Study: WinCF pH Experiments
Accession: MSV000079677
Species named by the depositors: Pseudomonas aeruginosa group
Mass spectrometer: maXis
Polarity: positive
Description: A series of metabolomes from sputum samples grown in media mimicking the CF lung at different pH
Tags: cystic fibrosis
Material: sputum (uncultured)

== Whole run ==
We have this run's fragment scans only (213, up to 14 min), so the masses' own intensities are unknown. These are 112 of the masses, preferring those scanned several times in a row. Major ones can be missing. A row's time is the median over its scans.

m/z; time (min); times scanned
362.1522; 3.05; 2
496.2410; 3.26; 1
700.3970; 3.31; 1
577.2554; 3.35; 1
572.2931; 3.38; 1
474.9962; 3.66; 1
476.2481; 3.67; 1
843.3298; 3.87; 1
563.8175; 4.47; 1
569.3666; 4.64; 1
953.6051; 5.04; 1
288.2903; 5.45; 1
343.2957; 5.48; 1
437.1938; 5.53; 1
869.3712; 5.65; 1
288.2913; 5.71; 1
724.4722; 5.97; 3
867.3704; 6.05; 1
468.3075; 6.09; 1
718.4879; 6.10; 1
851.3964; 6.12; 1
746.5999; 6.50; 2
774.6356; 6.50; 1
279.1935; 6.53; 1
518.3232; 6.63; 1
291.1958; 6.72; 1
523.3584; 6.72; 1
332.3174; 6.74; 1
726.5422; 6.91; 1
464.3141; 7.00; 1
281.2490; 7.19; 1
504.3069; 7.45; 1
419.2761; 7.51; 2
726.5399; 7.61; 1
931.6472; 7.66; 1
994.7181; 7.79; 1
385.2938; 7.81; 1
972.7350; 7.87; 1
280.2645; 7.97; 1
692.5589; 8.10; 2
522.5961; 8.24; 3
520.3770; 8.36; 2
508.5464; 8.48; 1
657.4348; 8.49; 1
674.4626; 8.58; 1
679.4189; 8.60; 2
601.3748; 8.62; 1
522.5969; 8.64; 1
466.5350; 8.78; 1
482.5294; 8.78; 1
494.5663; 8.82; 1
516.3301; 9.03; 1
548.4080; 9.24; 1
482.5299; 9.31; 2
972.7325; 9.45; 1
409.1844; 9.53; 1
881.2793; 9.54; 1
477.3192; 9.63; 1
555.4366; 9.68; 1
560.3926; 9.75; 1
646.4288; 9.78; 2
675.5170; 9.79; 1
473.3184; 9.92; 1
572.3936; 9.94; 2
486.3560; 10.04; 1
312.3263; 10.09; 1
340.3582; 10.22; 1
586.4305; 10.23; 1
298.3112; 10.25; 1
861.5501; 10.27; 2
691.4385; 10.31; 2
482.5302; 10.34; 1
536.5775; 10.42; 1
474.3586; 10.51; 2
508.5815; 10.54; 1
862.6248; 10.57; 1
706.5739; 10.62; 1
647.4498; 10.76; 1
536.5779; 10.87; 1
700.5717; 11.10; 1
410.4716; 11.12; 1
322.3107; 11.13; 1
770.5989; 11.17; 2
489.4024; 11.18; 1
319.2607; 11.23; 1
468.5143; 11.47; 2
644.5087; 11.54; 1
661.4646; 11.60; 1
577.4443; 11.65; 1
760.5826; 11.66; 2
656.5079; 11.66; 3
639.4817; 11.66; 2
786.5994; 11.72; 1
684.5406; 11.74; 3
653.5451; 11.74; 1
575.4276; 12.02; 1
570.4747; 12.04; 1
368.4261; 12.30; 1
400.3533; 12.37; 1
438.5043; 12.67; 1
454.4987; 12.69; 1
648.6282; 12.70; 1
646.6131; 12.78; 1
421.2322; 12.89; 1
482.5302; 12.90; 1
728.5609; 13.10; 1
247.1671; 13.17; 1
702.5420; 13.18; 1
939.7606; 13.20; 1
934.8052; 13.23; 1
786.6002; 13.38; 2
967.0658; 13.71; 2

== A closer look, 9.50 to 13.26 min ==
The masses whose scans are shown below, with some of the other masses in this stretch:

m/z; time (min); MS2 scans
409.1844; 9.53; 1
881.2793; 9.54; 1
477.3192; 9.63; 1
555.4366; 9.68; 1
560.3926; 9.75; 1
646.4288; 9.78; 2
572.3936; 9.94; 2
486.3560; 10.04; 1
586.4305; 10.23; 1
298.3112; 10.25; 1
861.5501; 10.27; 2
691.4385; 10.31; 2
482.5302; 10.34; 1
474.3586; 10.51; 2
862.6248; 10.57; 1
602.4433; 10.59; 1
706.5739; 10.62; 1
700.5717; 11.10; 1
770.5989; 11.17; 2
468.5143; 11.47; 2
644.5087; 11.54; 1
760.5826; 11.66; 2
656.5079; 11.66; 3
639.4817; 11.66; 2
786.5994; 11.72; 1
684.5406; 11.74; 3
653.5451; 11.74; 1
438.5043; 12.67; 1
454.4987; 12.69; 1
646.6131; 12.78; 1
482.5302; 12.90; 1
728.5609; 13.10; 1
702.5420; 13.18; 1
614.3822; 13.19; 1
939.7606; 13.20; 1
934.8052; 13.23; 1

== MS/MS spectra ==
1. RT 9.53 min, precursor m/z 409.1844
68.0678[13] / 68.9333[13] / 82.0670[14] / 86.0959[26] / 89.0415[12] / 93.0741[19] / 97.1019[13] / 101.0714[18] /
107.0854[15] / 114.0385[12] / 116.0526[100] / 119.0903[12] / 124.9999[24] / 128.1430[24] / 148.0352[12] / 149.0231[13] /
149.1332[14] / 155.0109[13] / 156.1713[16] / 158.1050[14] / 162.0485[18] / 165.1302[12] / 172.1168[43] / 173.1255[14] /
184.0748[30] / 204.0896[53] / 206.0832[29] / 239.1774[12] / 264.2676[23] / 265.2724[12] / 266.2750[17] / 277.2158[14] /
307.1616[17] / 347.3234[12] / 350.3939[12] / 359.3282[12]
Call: By mass alone: 149.1332 C11H17+, 128.1430 C8H18N+, 107.0854 C8H11+, 101.0714 C4H9N2O+, 97.1019 C7H13+, 86.0959 C5H12N+. No confident formula. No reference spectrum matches.

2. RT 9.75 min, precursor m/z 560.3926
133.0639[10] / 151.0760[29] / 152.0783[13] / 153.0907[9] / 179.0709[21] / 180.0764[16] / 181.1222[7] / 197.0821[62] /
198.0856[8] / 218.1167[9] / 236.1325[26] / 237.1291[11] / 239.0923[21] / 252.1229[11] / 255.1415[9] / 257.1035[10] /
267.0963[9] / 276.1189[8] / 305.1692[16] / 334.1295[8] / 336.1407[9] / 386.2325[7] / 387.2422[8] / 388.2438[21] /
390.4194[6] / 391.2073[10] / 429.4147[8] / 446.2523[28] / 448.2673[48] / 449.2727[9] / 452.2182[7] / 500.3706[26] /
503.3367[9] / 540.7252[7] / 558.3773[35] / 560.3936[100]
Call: Precursor loses C2H4O2 to 500.3706. By mass alone: 151.0760 C9H11O2+. No confident formula. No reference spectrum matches.

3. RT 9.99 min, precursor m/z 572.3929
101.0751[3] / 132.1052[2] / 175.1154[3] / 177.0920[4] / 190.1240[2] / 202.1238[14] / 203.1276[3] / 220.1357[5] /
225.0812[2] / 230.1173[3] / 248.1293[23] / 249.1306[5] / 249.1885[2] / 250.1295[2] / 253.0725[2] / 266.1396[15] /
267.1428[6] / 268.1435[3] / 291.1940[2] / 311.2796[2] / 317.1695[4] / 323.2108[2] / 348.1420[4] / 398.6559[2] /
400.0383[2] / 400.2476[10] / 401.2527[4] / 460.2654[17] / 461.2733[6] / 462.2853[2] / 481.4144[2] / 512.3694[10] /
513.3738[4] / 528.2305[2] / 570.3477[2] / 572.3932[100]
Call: Tentative composition C32H55NNaO6+. Confidence 0.51.
Assigned peaks:
- 572.3932 precursor
- 512.3694 C30H51NNaO4+ (loss of C2H4O2)
- 461.2733 C24H40NNaO6+•
- 460.2654 C24H39NNaO6+ (loss of C8H16)
- 400.2476 C22H35NNaO4+ (loss of C10H20O2)
- 348.1420 C16H23NNaO6+
- 266.1396 C14H20NO4+
- 250.1295 C10H20NO6+
- 248.1293 C14H18NO3+
- 230.1173 C14H16NO2+

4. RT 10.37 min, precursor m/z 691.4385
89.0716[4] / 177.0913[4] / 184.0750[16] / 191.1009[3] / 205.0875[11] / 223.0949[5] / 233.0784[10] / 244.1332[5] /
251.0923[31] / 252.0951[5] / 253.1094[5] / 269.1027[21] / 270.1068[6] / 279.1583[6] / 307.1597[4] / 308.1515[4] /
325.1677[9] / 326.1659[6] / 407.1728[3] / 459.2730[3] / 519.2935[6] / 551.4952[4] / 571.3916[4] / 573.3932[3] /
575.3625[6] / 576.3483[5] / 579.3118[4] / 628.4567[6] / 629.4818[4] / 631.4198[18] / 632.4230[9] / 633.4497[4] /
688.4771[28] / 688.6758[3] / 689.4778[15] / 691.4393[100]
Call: Precursor loses C2H4O2 to 631.4198. By mass alone: 89.0716 C3H9N2O+. No confident formula. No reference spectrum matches.

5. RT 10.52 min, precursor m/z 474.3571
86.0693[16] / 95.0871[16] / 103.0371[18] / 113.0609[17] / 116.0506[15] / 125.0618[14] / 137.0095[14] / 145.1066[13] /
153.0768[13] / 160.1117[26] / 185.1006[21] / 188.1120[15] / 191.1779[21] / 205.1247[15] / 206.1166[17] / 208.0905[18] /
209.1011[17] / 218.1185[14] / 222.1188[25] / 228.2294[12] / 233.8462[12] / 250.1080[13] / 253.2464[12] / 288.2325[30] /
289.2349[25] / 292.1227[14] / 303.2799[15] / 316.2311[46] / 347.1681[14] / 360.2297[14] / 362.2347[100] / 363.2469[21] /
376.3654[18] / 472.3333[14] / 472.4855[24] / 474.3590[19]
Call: Tentative composition C29H48NO4+. A better scan would help confirm this. Much of the strong signal is not assigned to this ion.

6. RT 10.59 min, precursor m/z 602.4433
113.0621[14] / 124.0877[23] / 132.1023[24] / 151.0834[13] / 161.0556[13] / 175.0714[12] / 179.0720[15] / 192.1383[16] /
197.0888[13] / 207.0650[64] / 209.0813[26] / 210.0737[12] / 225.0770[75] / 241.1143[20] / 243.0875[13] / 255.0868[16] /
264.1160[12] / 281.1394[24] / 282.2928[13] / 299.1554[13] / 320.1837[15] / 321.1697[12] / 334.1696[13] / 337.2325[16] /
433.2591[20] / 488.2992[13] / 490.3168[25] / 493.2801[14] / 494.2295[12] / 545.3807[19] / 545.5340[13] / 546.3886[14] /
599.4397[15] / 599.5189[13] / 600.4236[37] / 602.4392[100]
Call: By mass alone: 132.1023 C6H14NO2+. Formula candidates: C36H60NO6+, score 0.28. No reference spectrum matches.

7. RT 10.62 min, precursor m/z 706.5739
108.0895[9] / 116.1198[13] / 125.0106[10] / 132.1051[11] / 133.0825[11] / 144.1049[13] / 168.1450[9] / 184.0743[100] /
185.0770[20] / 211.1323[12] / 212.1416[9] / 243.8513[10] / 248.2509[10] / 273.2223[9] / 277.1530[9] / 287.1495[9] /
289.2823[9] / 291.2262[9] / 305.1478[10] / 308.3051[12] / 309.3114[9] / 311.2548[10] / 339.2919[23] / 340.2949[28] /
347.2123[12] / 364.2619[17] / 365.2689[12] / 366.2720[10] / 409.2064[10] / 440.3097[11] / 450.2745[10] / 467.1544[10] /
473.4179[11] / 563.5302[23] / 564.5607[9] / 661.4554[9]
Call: Level 3: PC O-31:0 | C39H80NO7P | [M+H]+. Sum composition; the individual chains are not resolved.
Assigned peaks:
- 365.2689 C22H37O4+
- 339.2919 C24H37N+•
- 273.2223 C19H29O+
- 212.1416 C8H23NO3P+
- 211.1323 C12H19O3+
- 125.0106 C5H3NO3+•

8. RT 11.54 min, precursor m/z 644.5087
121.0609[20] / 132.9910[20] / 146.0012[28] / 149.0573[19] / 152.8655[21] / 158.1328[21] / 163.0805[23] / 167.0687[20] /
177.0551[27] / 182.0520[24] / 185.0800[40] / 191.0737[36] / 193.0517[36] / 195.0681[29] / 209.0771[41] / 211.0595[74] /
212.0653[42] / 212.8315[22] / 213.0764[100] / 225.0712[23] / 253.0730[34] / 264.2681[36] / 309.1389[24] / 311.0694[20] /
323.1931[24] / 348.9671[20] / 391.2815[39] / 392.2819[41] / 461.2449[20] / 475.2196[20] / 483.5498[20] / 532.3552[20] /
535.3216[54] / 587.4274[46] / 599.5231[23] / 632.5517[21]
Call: hexosylceramide; HexCer 18:1;O2/12:0; C36H69NO8; [M+H]+.
Assigned peaks:
- 264.2681 C18H34N+
- 213.0764 C10H13O5+
- 211.0595 C10H11O5+
- 195.0681 C13H9NO+•
- 191.0737 C14H9N+•
- 185.0800 C9H13O4+
- 177.0551 C10H9O3+

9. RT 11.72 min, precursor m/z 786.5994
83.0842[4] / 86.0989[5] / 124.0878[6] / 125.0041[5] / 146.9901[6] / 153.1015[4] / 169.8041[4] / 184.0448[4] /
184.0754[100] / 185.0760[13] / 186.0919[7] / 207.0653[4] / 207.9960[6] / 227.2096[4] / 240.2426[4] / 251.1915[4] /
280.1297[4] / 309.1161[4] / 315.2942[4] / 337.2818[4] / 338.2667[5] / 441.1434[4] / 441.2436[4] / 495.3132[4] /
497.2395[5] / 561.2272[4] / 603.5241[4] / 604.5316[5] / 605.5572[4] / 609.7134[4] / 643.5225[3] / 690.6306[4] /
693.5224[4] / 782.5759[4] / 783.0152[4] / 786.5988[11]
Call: Ion formula C44H85NO8P+; adduct and structure open. Confidence 0.99. Class: Glycerophospholipids.
Assigned peaks:
- 786.5988 precursor
- 693.5224 C41H74O6P+
- 604.5316 C38H70NO4+ (loss of C6H15O4P)
- 338.2667 C20H36NO3+
- 207.0653 C11H11O4+
- 186.0919 C12H12NO+
- 184.0754 C12H10NO+

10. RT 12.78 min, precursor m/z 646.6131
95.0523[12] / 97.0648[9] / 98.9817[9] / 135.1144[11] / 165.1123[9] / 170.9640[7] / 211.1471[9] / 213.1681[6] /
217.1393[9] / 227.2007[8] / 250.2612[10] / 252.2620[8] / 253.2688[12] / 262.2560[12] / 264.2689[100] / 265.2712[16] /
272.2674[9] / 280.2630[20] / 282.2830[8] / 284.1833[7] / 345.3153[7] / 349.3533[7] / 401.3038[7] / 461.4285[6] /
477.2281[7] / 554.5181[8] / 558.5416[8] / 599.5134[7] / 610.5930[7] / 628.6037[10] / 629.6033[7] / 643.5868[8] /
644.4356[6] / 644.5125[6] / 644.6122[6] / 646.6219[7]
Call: Likely the lipid Cer 42:3;O2 (C42H79NO3, [M+H]+). Confidence 0.90.
Assigned peaks:
- 628.6037 C42H78NO2+ (loss of H2O)
- 610.5930 C42H76NO+ (loss of 2 H2O)
- 345.3153 C24H41O+
- 280.2630 C18H34NO+
- 264.2689 C18H34N+
- 227.2007 C14H27O2+
- 211.1471 C16H19+
- 97.0648 C6H9O+

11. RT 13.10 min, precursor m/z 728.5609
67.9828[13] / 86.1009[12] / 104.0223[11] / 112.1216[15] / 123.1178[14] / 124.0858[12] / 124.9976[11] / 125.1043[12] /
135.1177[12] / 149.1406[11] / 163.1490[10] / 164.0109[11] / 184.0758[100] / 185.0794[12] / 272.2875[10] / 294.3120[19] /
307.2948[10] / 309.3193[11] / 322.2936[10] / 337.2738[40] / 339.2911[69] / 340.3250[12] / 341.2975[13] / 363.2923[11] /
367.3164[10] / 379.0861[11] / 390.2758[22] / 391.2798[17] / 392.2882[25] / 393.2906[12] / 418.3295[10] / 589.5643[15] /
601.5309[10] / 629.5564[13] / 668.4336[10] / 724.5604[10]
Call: Tentative composition C41H79NO7P+. Confidence 0.75.
Assigned peaks:
- 601.5309 C36H74O4P+ (loss of C5H5NO3)
- 418.3295 C26H44NO3+
- 390.2758 C20H41NO4P+
- 363.2923 C26H37N+•
- 337.2738 C21H37O3+
- 184.0758 C12H10NO+
- 164.0109 C4H7NO4P+
- 135.1177 C10H15+

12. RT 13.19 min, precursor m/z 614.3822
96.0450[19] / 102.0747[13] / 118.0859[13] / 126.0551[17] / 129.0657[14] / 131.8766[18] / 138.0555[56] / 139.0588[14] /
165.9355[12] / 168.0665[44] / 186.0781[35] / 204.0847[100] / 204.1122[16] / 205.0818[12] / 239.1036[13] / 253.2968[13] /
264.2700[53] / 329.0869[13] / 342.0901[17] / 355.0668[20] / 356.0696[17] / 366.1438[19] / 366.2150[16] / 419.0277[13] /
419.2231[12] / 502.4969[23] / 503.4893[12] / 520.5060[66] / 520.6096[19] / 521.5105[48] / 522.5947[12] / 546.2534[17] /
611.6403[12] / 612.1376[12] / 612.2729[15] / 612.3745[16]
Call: By mass alone: 138.0555 C7H8NO2+, 118.0859 C5H12NO2+, 96.0450 C5H6NO+. No confident formula. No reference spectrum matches.

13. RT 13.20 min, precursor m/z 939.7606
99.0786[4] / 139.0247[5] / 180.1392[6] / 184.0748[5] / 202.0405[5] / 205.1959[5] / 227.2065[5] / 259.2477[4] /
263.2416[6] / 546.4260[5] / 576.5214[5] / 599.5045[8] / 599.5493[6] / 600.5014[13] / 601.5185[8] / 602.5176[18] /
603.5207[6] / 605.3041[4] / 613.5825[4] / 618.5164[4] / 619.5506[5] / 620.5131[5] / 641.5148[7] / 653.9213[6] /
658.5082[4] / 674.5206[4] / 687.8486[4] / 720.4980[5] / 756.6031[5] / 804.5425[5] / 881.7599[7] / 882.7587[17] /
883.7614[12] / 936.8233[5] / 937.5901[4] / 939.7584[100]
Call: Tentative composition C57H104NaO8+. This ion alone may not settle the call.

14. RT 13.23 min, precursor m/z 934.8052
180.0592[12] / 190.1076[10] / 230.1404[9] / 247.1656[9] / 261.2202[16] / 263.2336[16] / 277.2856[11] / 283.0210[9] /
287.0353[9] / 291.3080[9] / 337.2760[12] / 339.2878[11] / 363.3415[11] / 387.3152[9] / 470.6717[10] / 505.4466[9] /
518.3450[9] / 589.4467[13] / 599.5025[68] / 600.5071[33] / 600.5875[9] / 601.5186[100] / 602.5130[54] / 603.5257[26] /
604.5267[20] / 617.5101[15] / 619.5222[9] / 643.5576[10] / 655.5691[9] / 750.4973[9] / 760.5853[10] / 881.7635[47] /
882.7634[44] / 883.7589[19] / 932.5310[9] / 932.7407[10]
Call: Tentative composition C57H108NO8+. Confidence 0.75. Class: Glycerolipids.
Assigned peaks:
- 883.7589 C56H101NO6+•
- 882.7634 C57H102O6+•
- 881.7635 C57H101O6+ (loss of 2 H2O + NH3)
- 617.5101 C39H69O5+
- 602.5130 C38H68NO4+
- 601.5186 C39H69O4+
- 505.4466 C29H61O6+
- 339.2878 C21H39O3+
- 337.2760 C24H35N+•
- 261.2202 C18H29O+
- 190.1076 C8H16NO4+

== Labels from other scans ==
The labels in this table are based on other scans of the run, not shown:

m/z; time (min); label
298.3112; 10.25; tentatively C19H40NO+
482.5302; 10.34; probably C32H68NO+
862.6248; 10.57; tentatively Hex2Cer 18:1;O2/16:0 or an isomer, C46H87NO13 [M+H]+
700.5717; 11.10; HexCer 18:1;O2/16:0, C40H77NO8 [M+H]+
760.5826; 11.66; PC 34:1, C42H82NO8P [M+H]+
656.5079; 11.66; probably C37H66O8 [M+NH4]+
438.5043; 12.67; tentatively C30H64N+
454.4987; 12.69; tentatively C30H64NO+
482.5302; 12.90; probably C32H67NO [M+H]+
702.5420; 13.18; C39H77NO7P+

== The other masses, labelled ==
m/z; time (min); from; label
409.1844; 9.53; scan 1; unknown
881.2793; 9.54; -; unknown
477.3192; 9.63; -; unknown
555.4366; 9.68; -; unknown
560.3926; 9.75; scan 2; unknown
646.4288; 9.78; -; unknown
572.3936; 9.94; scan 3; tentatively C32H55NNaO6+
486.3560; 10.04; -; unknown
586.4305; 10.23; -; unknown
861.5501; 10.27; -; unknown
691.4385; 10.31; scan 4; unknown
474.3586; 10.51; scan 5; tentatively C29H48NO4+ (the spectrum may be mixed)
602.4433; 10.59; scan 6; unknown
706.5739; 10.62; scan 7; PC O-31:0, C39H80NO7P [M+H]+
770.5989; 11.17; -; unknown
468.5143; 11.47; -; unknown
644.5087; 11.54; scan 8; HexCer 18:1;O2/12:0, C36H69NO8 [M+H]+
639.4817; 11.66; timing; probably [M+H]+ of the molecule that gives 656.5079 (C37H66O8)
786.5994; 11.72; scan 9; C44H85NO8P+
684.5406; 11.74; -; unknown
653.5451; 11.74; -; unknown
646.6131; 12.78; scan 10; likely Cer 42:3;O2, C42H79NO3 [M+H]+
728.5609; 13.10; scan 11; tentatively C41H79NO7P+
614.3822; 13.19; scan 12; unknown
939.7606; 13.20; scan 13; tentatively C57H104NaO8+
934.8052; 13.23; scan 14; tentatively C57H108NO8+

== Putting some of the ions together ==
- At 11.66 min, 2 masses probably come from one molecule, C37H66O8: 656.5079 [M+NH4]+ and 639.4817 [M+H]+.